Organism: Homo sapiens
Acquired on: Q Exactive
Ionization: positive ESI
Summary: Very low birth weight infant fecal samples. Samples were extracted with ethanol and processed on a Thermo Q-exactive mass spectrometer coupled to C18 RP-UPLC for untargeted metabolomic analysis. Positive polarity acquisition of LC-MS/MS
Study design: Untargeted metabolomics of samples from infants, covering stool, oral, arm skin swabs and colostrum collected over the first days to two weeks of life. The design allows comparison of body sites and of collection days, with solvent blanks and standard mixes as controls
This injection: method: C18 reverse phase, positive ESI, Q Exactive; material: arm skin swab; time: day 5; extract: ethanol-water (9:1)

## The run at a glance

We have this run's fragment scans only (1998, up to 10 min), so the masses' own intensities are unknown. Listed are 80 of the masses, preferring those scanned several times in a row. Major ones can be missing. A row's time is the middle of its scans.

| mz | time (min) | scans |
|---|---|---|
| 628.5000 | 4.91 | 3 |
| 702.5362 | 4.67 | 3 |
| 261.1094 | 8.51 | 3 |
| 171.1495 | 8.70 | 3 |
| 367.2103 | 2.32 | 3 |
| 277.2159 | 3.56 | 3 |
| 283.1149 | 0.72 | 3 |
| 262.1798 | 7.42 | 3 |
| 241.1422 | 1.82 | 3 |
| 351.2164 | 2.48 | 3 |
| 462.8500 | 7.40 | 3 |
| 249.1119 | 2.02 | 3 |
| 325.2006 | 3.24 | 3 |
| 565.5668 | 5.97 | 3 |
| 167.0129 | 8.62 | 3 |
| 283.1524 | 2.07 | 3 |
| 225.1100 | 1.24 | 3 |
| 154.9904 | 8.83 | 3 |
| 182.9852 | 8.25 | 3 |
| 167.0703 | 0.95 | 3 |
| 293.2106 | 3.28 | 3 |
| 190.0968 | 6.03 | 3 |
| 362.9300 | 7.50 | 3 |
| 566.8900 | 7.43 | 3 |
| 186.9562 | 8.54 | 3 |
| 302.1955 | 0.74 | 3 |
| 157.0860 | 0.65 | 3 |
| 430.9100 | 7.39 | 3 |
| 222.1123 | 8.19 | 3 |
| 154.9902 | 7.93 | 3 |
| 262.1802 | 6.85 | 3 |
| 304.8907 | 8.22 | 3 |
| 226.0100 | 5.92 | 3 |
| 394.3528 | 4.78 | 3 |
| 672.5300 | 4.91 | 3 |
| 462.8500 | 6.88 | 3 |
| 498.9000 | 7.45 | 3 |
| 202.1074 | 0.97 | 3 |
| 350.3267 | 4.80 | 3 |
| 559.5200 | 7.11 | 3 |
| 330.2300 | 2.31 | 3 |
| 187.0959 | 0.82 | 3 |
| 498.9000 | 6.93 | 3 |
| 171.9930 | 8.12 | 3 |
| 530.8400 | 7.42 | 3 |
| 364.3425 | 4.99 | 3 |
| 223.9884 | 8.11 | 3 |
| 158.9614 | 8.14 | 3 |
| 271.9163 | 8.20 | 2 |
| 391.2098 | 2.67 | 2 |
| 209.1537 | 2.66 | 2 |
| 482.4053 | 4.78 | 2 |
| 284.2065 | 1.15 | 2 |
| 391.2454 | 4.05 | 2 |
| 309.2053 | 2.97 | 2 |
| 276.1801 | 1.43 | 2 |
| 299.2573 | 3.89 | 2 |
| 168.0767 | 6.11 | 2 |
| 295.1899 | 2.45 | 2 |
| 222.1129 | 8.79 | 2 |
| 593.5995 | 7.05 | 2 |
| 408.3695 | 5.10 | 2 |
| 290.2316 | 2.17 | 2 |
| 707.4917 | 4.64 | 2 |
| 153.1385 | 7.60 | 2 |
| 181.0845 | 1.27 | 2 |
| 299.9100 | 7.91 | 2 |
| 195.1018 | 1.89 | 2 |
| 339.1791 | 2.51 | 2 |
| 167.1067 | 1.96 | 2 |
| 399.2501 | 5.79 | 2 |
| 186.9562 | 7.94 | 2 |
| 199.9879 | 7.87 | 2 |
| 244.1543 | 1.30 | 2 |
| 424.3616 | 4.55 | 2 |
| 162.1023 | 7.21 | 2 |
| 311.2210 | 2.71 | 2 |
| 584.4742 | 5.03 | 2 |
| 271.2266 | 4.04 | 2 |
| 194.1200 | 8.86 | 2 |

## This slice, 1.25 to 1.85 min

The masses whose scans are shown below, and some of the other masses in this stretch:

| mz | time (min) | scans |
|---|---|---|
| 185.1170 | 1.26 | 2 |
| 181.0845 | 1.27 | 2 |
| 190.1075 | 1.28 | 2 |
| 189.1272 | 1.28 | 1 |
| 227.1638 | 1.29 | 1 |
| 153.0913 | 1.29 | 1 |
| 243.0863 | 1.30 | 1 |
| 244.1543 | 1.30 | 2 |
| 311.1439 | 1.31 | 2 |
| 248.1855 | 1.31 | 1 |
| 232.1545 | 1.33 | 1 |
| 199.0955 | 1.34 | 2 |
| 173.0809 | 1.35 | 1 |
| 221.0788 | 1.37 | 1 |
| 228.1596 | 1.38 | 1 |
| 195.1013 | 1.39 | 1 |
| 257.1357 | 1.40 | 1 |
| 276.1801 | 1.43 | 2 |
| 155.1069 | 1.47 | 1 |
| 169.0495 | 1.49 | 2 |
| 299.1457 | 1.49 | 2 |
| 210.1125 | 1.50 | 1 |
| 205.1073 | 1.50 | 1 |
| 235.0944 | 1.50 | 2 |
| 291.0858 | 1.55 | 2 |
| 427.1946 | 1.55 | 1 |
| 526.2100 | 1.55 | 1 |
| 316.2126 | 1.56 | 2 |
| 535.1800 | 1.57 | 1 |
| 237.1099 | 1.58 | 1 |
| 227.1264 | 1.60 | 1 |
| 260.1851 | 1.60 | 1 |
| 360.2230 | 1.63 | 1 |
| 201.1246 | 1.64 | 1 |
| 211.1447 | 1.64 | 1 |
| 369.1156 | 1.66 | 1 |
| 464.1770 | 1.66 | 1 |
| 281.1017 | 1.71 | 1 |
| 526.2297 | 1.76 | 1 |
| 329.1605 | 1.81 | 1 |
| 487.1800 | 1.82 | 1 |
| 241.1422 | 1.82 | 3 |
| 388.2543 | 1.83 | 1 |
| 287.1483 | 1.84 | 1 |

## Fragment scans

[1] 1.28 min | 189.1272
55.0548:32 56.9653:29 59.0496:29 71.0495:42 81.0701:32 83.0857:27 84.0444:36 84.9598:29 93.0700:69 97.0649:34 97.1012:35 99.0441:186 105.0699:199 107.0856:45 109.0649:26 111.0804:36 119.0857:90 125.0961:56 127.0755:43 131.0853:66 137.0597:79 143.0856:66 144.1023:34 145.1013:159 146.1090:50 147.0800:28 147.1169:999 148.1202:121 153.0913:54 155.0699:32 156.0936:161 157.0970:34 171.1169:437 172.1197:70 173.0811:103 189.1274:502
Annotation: Ion formula C13H17O+; adduct and structure open.
Annotated peaks:
- 189.1274 = C13H17O+ (precursor)
- 171.1169 = C13H15+
- 156.0936 = C12H12+•
- 147.1169 = C11H15+
- 145.1013 = C11H13+
- 143.0856 = C11H11+
- 131.0853 = C10H11+
- 125.0961 = C8H13O+
- 119.0857 = C9H11+
- 107.0856 = C8H11+
- 105.0699 = C8H9+
- 93.0700 = C7H9+
- 71.0495 = C4H7O+

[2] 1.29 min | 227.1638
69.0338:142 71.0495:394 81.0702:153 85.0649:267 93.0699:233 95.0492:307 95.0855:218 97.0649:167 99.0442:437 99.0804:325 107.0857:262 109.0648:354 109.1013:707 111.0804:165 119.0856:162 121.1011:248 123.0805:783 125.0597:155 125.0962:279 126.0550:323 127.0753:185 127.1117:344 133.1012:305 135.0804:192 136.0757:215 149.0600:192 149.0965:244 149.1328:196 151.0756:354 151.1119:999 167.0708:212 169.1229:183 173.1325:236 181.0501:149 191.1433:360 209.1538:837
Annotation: Ion formula C13H23O3+; adduct and structure open.
Annotated peaks:
- 209.1538 = C13H21O2+
- 191.1433 = C13H19O+
- 173.1325 = C13H17+
- 169.1229 = C10H17O2+
- 151.1119 = C10H15O+
- 149.1328 = C11H17+
- 149.0965 = C10H13O+
- 133.1012 = C10H13+
- 127.1117 = C8H15O+
- 127.0753 = C7H11O2+
- 125.0962 = C8H13O+
- 125.0597 = C7H9O2+
- 121.1011 = C9H13+
- 119.0856 = C9H11+
- 111.0804 = C7H11O+
- 109.1013 = C8H13+
- 109.0648 = C7H9O+
- 107.0857 = C8H11+
- 99.0804 = C6H11O+
- 99.0442 = C5H7O2+
- 97.0649 = C6H9O+
- 95.0855 = C7H11+
- 95.0492 = C6H7O+
- 93.0699 = C7H9+
- 85.0649 = C5H9O+
- 81.0702 = C6H9+
- 71.0495 = C4H7O+
- 69.0338 = C4H5O+

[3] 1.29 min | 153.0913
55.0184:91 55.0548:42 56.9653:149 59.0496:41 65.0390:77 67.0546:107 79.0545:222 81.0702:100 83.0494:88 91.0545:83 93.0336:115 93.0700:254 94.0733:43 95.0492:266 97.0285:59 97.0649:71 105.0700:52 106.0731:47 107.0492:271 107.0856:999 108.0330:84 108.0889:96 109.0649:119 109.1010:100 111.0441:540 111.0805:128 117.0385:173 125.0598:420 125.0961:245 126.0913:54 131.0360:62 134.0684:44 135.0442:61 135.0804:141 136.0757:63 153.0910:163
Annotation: Ion formula C9H13O2+; adduct and structure open.
Annotated peaks:
- 153.0910 = C9H13O2+ (precursor)
- 135.0804 = C9H11O+
- 125.0961 = C8H13O+
- 125.0598 = C7H9O2+
- 111.0805 = C7H11O+
- 111.0441 = C6H7O2+
- 109.1010 = C8H13+
- 109.0649 = C7H9O+
- 107.0856 = C8H11+
- 107.0492 = C7H7O+
- 105.0700 = C8H9+
- 97.0649 = C6H9O+
- 97.0285 = C5H5O2+
- 95.0492 = C6H7O+
- 93.0700 = C7H9+
- 93.0336 = C6H5O+
- 91.0545 = C7H7+
- 83.0494 = C5H7O+
- 81.0702 = C6H9+
- 79.0545 = C6H7+
- 67.0546 = C5H7+
- 65.0390 = C5H5+
- 59.0496 = C3H7O+
- 55.0548 = C4H7+
- 55.0184 = C3H3O+

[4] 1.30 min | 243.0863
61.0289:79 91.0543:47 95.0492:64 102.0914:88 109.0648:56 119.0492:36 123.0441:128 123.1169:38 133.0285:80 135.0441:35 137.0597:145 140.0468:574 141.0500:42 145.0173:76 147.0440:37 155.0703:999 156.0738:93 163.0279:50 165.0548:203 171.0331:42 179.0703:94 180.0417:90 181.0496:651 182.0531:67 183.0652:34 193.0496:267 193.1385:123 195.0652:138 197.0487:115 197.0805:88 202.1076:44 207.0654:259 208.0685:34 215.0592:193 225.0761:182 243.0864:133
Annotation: Ion C11H15O6+, likely [M+H]+ of C11H14O6; structure open.
Possible structures for C11H14O6 [M+H]+ (probability):
- 2,3-dihydroxy-1-(4-hydroxy-3,5-dimethoxyphenyl)propan-1-one, COc1cc(C(=O)C(O)CO)cc(OC)c1O (0.48)
- methyl 2-hydroxy-2-(4-hydroxy-3,5-dimethoxyphenyl)acetate, COC(=O)C(O)c1cc(OC)c(O)c(OC)c1 (0.04)
- none of these (0.48)
Annotated peaks:
- 243.0864 = C11H15O6+ (precursor)
- 225.0761 = C11H13O5+
- 207.0654 = C11H11O4+
- 197.0805 = C10H13O4+
- 195.0652 = C10H11O4+
- 193.0496 = C10H9O4+
- 181.0496 = C9H9O4+
- 179.0703 = C10H11O3+
- 165.0548 = C9H9O3+
- 155.0703 = C8H11O3+
- 140.0468 = C7H8O3+•
- 137.0597 = C8H9O2+
- 133.0285 = C8H5O2+
- 123.0441 = C7H7O2+
- 109.0648 = C7H9O+
- 95.0492 = C6H7O+
- 91.0543 = C7H7+
- 61.0289 = C2H5O2+

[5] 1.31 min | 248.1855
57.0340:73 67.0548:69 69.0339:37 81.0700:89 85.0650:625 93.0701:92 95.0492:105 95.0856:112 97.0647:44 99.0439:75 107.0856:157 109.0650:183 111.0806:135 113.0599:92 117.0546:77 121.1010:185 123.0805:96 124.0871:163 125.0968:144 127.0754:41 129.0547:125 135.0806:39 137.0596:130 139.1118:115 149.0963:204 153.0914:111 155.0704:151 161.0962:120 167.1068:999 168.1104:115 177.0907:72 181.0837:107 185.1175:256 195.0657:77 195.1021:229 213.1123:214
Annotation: Ion C12H26NO4+, likely [M+NH4]+ of C12H22O4; structure open.
Annotated peaks:
- 185.1175 = C10H17O3+
- 167.1068 = C10H15O2+
- 153.0914 = C9H13O2+
- 149.0963 = C10H13O+
- 139.1118 = C9H15O+
- 129.0547 = C6H9O3+
- 127.0754 = C7H11O2+
- 125.0968 = C8H13O+
- 121.1010 = C9H13+
- 117.0546 = C5H9O3+
- 113.0599 = C6H9O2+
- 111.0806 = C7H11O+
- 109.0650 = C7H9O+
- 107.0856 = C8H11+
- 99.0439 = C5H7O2+
- 97.0647 = C6H9O+
- 95.0856 = C7H11+
- 95.0492 = C6H7O+
- 93.0701 = C7H9+
- 85.0650 = C5H9O+
- 81.0700 = C6H9+
- 67.0548 = C5H7+
- 57.0340 = C3H5O+

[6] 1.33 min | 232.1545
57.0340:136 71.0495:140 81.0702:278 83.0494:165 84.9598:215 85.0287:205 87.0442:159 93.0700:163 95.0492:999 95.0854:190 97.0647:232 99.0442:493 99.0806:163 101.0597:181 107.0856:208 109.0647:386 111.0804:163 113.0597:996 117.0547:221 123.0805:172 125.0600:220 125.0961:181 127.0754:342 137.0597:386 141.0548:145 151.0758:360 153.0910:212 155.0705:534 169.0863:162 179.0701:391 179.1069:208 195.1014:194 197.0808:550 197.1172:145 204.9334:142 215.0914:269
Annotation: Ion C11H22NO4+, likely [M+NH4]+ of C11H18O4; structure open.
Annotated peaks:
- 197.1172 = C11H17O3+
- 179.1069 = C11H15O2+
- 169.0863 = C9H13O3+
- 155.0705 = C8H11O3+
- 153.0910 = C9H13O2+
- 151.0758 = C9H11O2+
- 137.0597 = C8H9O2+
- 127.0754 = C7H11O2+
- 125.0961 = C8H13O+
- 125.0600 = C7H9O2+
- 117.0547 = C5H9O3+
- 113.0597 = C6H9O2+
- 111.0804 = C7H11O+
- 109.0647 = C7H9O+
- 107.0856 = C8H11+
- 101.0597 = C5H9O2+
- 99.0806 = C6H11O+
- 99.0442 = C5H7O2+
- 97.0647 = C6H9O+
- 95.0854 = C7H11+
- 95.0492 = C6H7O+
- 93.0700 = C7H9+
- 87.0442 = C4H7O2+
- 85.0287 = C4H5O2+
- 83.0494 = C5H7O+
- 81.0702 = C6H9+
- 71.0495 = C4H7O+
- 57.0340 = C3H5O+

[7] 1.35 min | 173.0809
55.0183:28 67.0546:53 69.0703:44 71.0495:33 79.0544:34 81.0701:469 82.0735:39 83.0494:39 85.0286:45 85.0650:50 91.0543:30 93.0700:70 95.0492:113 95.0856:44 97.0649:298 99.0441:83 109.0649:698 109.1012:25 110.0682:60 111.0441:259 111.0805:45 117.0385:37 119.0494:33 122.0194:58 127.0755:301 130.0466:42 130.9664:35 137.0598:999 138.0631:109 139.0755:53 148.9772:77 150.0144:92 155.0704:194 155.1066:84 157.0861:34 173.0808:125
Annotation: Ion formula C8H13O4+; adduct and structure open.
Annotated peaks:
- 173.0808 = C8H13O4+ (precursor)
- 155.0704 = C8H11O3+
- 137.0598 = C8H9O2+
- 127.0755 = C7H11O2+
- 111.0805 = C7H11O+
- 111.0441 = C6H7O2+
- 109.0649 = C7H9O+
- 99.0441 = C5H7O2+
- 97.0649 = C6H9O+
- 95.0856 = C7H11+
- 95.0492 = C6H7O+
- 93.0700 = C7H9+
- 85.0650 = C5H9O+
- 85.0286 = C4H5O2+
- 81.0701 = C6H9+
- 69.0703 = C5H9+
- 67.0546 = C5H7+

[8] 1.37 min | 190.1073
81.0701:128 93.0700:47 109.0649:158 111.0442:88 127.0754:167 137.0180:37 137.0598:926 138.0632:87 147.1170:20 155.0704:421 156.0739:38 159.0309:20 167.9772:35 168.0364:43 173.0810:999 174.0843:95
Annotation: Ion C8H16NO4+, likely [M+NH4]+ of C8H12O4; structure open.
Annotated peaks:
- 173.0810 = C8H13O4+
- 155.0704 = C8H11O3+
- 137.0598 = C8H9O2+
- 127.0754 = C7H11O2+
- 111.0442 = C6H7O2+
- 109.0649 = C7H9O+
- 93.0700 = C7H9+
- 81.0701 = C6H9+

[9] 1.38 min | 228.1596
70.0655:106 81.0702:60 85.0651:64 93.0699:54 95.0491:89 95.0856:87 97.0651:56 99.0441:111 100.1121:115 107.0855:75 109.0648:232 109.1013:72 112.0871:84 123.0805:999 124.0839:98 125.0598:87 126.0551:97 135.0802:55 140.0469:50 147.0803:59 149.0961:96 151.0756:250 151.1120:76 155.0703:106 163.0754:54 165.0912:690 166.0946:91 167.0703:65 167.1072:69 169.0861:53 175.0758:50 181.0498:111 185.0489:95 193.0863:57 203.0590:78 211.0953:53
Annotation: Ion C12H22NO3+, likely [M+NH4]+ of C12H18O3; structure open.
Annotated peaks:
- 169.0861 = C9H13O3+
- 167.1072 = C10H15O2+
- 165.0912 = C10H13O2+
- 155.0703 = C8H11O3+
- 151.1120 = C10H15O+
- 151.0756 = C9H11O2+
- 149.0961 = C10H13O+
- 147.0803 = C10H11O+
- 135.0802 = C9H11O+
- 125.0598 = C7H9O2+
- 109.1013 = C8H13+
- 109.0648 = C7H9O+
- 107.0855 = C8H11+
- 99.0441 = C5H7O2+
- 97.0651 = C6H9O+
- 95.0856 = C7H11+
- 95.0491 = C6H7O+
- 93.0699 = C7H9+
- 85.0651 = C5H9O+
- 81.0702 = C6H9+

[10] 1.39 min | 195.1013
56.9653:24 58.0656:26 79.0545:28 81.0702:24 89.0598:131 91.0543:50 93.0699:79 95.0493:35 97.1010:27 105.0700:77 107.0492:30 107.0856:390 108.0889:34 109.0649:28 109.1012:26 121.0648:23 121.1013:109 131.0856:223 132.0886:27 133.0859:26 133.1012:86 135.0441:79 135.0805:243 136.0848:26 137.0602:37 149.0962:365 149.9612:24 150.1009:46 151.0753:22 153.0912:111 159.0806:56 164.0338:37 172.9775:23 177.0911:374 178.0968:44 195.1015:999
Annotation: Ion formula C11H15O3+; adduct and structure open.
Annotated peaks:
- 195.1015 = C11H15O3+ (precursor)
- 177.0911 = C11H13O2+
- 159.0806 = C11H11O+
- 153.0912 = C9H13O2+
- 151.0753 = C9H11O2+
- 149.0962 = C10H13O+
- 137.0602 = C8H9O2+
- 135.0805 = C9H11O+
- 135.0441 = C8H7O2+
- 133.1012 = C10H13+
- 131.0856 = C10H11+
- 121.1013 = C9H13+
- 121.0648 = C8H9O+
- 109.1012 = C8H13+
- 109.0649 = C7H9O+
- 107.0856 = C8H11+
- 107.0492 = C7H7O+
- 105.0700 = C8H9+
- 97.1010 = C7H13+
- 95.0493 = C6H7O+
- 93.0699 = C7H9+
- 91.0543 = C7H7+
- 81.0702 = C6H9+
- 79.0545 = C6H7+

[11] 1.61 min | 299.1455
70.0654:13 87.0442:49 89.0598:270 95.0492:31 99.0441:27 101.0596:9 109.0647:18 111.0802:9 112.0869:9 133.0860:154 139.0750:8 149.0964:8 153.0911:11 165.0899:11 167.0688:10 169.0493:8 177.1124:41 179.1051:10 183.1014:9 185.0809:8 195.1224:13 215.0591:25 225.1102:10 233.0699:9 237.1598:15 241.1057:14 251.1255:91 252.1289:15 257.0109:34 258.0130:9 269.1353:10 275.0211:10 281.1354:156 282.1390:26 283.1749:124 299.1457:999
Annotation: Ion C13H24NaO6+, likely [M+Na]+ of C13H24O6; structure open.
Annotated peaks:
- 299.1457 = C13H24NaO6+ (precursor)
- 281.1354 = C13H22NaO5+
- 251.1255 = C12H20NaO4+
- 241.1057 = C10H18NaO5+
- 195.1224 = C8H19O5+
- 177.1124 = C8H17O4+
- 153.0911 = C9H13O2+
- 133.0860 = C6H13O3+
- 109.0647 = C7H9O+
- 99.0441 = C5H7O2+
- 95.0492 = C6H7O+
- 89.0598 = C4H9O2+
- 87.0442 = C4H7O2+

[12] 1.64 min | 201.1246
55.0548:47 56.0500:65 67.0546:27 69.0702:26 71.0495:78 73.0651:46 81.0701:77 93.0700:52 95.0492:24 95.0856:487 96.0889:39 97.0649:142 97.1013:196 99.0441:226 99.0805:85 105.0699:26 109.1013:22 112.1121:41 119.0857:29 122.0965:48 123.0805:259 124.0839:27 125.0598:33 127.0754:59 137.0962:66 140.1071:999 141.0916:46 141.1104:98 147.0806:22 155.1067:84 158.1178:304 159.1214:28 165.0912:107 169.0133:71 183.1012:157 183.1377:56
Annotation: Ion formula C9H17N2O3+; adduct and structure open.
Annotated peaks:
- 158.1178 = C8H16NO2+
- 141.0916 = C8H13O2+
- 140.1071 = C8H14NO+
- 127.0754 = C7H11O2+
- 122.0965 = C8H12N+
- 112.1121 = C7H14N+
- 99.0805 = C6H11O+
- 99.0441 = C5H7O2+
- 97.1013 = C7H13+
- 97.0649 = C6H9O+
- 95.0856 = C7H11+
- 93.0700 = C7H9+
- 81.0701 = C6H9+
- 73.0651 = C4H9O+
- 71.0495 = C4H7O+
- 56.0500 = C3H6N+
- 55.0548 = C4H7+

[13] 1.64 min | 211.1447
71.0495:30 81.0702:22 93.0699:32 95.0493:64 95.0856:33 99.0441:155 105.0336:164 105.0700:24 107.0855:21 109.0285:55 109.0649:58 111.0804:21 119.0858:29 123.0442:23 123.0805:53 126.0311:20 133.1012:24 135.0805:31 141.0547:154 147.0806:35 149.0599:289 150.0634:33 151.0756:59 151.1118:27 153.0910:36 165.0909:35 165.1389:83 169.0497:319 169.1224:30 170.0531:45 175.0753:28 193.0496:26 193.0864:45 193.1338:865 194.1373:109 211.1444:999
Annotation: Ion C11H19N2O2+, likely [M+H]+ of C11H18N2O2; structure open.
Possible structures for C11H18N2O2 [M+H]+ (probability):
- 8-(1H-imidazol-5-yl)octanoic acid, O=C(O)CCCCCCCc1cnc[nH]1 (0.22)
- none of these (0.78)
Annotated peaks:
- 211.1444 = C11H19N2O2+ (precursor)
- 193.1338 = C11H17N2O+
- 165.1389 = C10H17N2+
- 165.0909 = C10H13O2+
- 153.0910 = C9H13O2+
- 151.0756 = C9H11O2+
- 147.0806 = C10H11O+
- 109.0649 = C7H9O+
- 109.0285 = C6H5O2+
- 105.0336 = C7H5O+
- 99.0441 = C5H7O2+
- 95.0493 = C6H7O+

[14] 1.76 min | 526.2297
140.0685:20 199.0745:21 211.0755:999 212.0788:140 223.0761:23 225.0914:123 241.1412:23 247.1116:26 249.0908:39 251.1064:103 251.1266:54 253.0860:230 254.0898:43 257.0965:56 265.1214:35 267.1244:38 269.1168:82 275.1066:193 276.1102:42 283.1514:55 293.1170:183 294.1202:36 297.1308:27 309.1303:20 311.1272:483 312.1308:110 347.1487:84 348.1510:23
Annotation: Ion C25H36NO11+, likely [M+NH4]+ of C25H32O11; structure open. Class: Diarylheptanoids.
Annotated peaks:
- 347.1487 = C19H23O6+
- 275.1066 = C19H15O2+
- 269.1168 = C17H17O3+
- 257.0965 = C19H13O+
- 253.0860 = C16H13O3+
- 251.1064 = C17H15O2+
- 225.0914 = C15H13O2+
- 211.0755 = C14H11O2+

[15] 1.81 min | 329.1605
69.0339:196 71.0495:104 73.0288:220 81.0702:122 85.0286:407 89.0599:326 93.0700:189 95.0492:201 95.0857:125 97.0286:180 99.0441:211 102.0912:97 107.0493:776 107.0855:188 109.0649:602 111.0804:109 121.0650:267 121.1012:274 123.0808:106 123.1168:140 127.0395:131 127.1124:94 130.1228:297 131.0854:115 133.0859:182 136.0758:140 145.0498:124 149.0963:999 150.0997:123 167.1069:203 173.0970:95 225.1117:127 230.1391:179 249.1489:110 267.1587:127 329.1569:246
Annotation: Ion C16H25O7+, likely [M+H]+ of C16H24O7; structure open.
Annotated peaks:
- 329.1569 = C16H25O7+ (precursor)
- 267.1587 = C15H23O4+
- 249.1489 = C15H21O3+
- 225.1117 = C12H17O4+
- 173.0970 = C12H13O+
- 167.1069 = C10H15O2+
- 149.0963 = C10H13O+
- 145.0498 = C6H9O4+
- 133.0859 = C6H13O3+
- 131.0854 = C10H11+
- 127.1124 = C8H15O+
- 127.0395 = C6H7O3+
- 123.1168 = C9H15+
- 121.1012 = C9H13+
- 121.0650 = C8H9O+
- 111.0804 = C7H11O+
- 109.0649 = C7H9O+
- 107.0855 = C8H11+
- 107.0493 = C7H7O+
- 99.0441 = C5H7O2+
- 97.0286 = C5H5O2+
- 95.0857 = C7H11+
- 95.0492 = C6H7O+
- 93.0700 = C7H9+
- 89.0599 = C4H9O2+
- 85.0286 = C4H5O2+
- 81.0702 = C6H9+
- 73.0288 = C3H5O2+
- 71.0495 = C4H7O+
- 69.0339 = C4H5O+

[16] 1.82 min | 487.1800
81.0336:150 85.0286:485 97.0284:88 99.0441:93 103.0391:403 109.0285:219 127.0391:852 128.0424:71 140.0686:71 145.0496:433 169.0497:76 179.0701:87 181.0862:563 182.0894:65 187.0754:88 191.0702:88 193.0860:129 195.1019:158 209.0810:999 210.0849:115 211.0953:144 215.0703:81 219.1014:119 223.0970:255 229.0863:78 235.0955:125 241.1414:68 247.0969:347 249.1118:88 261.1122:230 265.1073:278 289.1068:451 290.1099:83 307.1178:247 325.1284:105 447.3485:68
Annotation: Ion formula C22H31O12+; adduct and structure open.
Annotated peaks:
- 325.1284 = C16H21O7+
- 307.1178 = C16H19O6+
- 289.1068 = C16H17O5+
- 265.1073 = C14H17O5+
- 261.1122 = C15H17O4+
- 249.1118 = C14H17O4+
- 247.0969 = C14H15O4+
- 235.0955 = C13H15O4+
- 229.0863 = C14H13O3+
- 223.0970 = C12H15O4+
- 219.1014 = C13H15O3+
- 215.0703 = C13H11O3+
- 209.0810 = C11H13O4+
- 195.1019 = C11H15O3+
- 193.0860 = C11H13O3+
- 191.0702 = C11H11O3+
- 187.0754 = C12H11O2+
- 181.0862 = C10H13O3+
- 179.0701 = C10H11O3+
- 169.0497 = C8H9O4+
- 145.0496 = C6H9O4+
- 127.0391 = C6H7O3+
- 109.0285 = C6H5O2+
- 103.0391 = C4H7O3+
- 99.0441 = C5H7O2+
- 97.0284 = C5H5O2+
- 85.0286 = C4H5O2+
- 81.0336 = C5H5O+

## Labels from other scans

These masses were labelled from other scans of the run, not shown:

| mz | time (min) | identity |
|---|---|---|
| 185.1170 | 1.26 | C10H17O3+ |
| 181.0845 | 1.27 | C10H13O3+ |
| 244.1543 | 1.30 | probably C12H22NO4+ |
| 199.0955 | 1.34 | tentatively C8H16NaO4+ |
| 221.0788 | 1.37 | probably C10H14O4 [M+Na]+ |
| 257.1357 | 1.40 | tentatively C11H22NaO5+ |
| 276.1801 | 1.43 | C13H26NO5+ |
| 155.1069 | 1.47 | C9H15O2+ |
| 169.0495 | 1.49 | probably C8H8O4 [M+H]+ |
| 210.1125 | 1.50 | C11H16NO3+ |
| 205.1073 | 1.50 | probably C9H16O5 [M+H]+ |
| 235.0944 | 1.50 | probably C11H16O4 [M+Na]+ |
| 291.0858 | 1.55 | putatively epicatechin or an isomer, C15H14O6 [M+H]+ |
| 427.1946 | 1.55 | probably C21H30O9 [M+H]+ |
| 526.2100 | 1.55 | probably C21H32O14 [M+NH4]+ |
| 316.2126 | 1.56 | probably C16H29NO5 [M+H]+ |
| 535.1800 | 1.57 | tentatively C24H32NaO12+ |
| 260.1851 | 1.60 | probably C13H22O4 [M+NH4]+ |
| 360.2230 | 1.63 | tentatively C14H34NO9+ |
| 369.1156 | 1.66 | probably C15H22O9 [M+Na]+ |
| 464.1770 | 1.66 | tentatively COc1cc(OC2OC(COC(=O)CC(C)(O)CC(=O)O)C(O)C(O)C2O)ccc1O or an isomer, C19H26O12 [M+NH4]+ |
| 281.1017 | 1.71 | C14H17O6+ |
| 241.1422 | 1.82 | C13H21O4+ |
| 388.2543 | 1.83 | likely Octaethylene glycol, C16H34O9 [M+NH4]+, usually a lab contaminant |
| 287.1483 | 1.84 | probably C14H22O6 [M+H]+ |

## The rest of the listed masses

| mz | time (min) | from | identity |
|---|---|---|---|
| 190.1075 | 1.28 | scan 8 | probably C8H12O4 [M+NH4]+ |
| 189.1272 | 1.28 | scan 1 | C13H17O+ |
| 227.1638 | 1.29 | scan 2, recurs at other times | C13H23O3+ (perhaps background, or a peak's tail) |
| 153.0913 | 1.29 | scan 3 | C9H13O2+ |
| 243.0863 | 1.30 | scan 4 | probably C11H14O6 [M+H]+ |
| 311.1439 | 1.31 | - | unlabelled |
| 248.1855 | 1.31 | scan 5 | probably C12H22O4 [M+NH4]+ |
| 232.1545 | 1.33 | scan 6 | probably C11H18O4 [M+NH4]+ |
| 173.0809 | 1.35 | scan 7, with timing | probably [M+H]+ of the molecule that gives 190.1075 (C8H12O4) |
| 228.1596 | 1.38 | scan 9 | probably C12H18O3 [M+NH4]+ |
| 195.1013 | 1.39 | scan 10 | C11H15O3+ |
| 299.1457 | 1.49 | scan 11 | probably C13H24O6 [M+Na]+ |
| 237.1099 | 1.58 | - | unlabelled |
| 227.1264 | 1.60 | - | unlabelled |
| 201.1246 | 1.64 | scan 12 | C9H17N2O3+ |
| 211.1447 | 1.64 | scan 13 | probably C11H18N2O2 [M+H]+ |
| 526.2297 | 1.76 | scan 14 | probably C25H32O11 [M+NH4]+ |
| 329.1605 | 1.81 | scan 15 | probably C16H24O7 [M+H]+ |
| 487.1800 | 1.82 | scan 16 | C22H31O12+ |

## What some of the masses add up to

- At 1.28 min, 2 masses probably come from one molecule, C8H12O4: 190.1075 [M+NH4]+ and 173.0809 [M+H]+.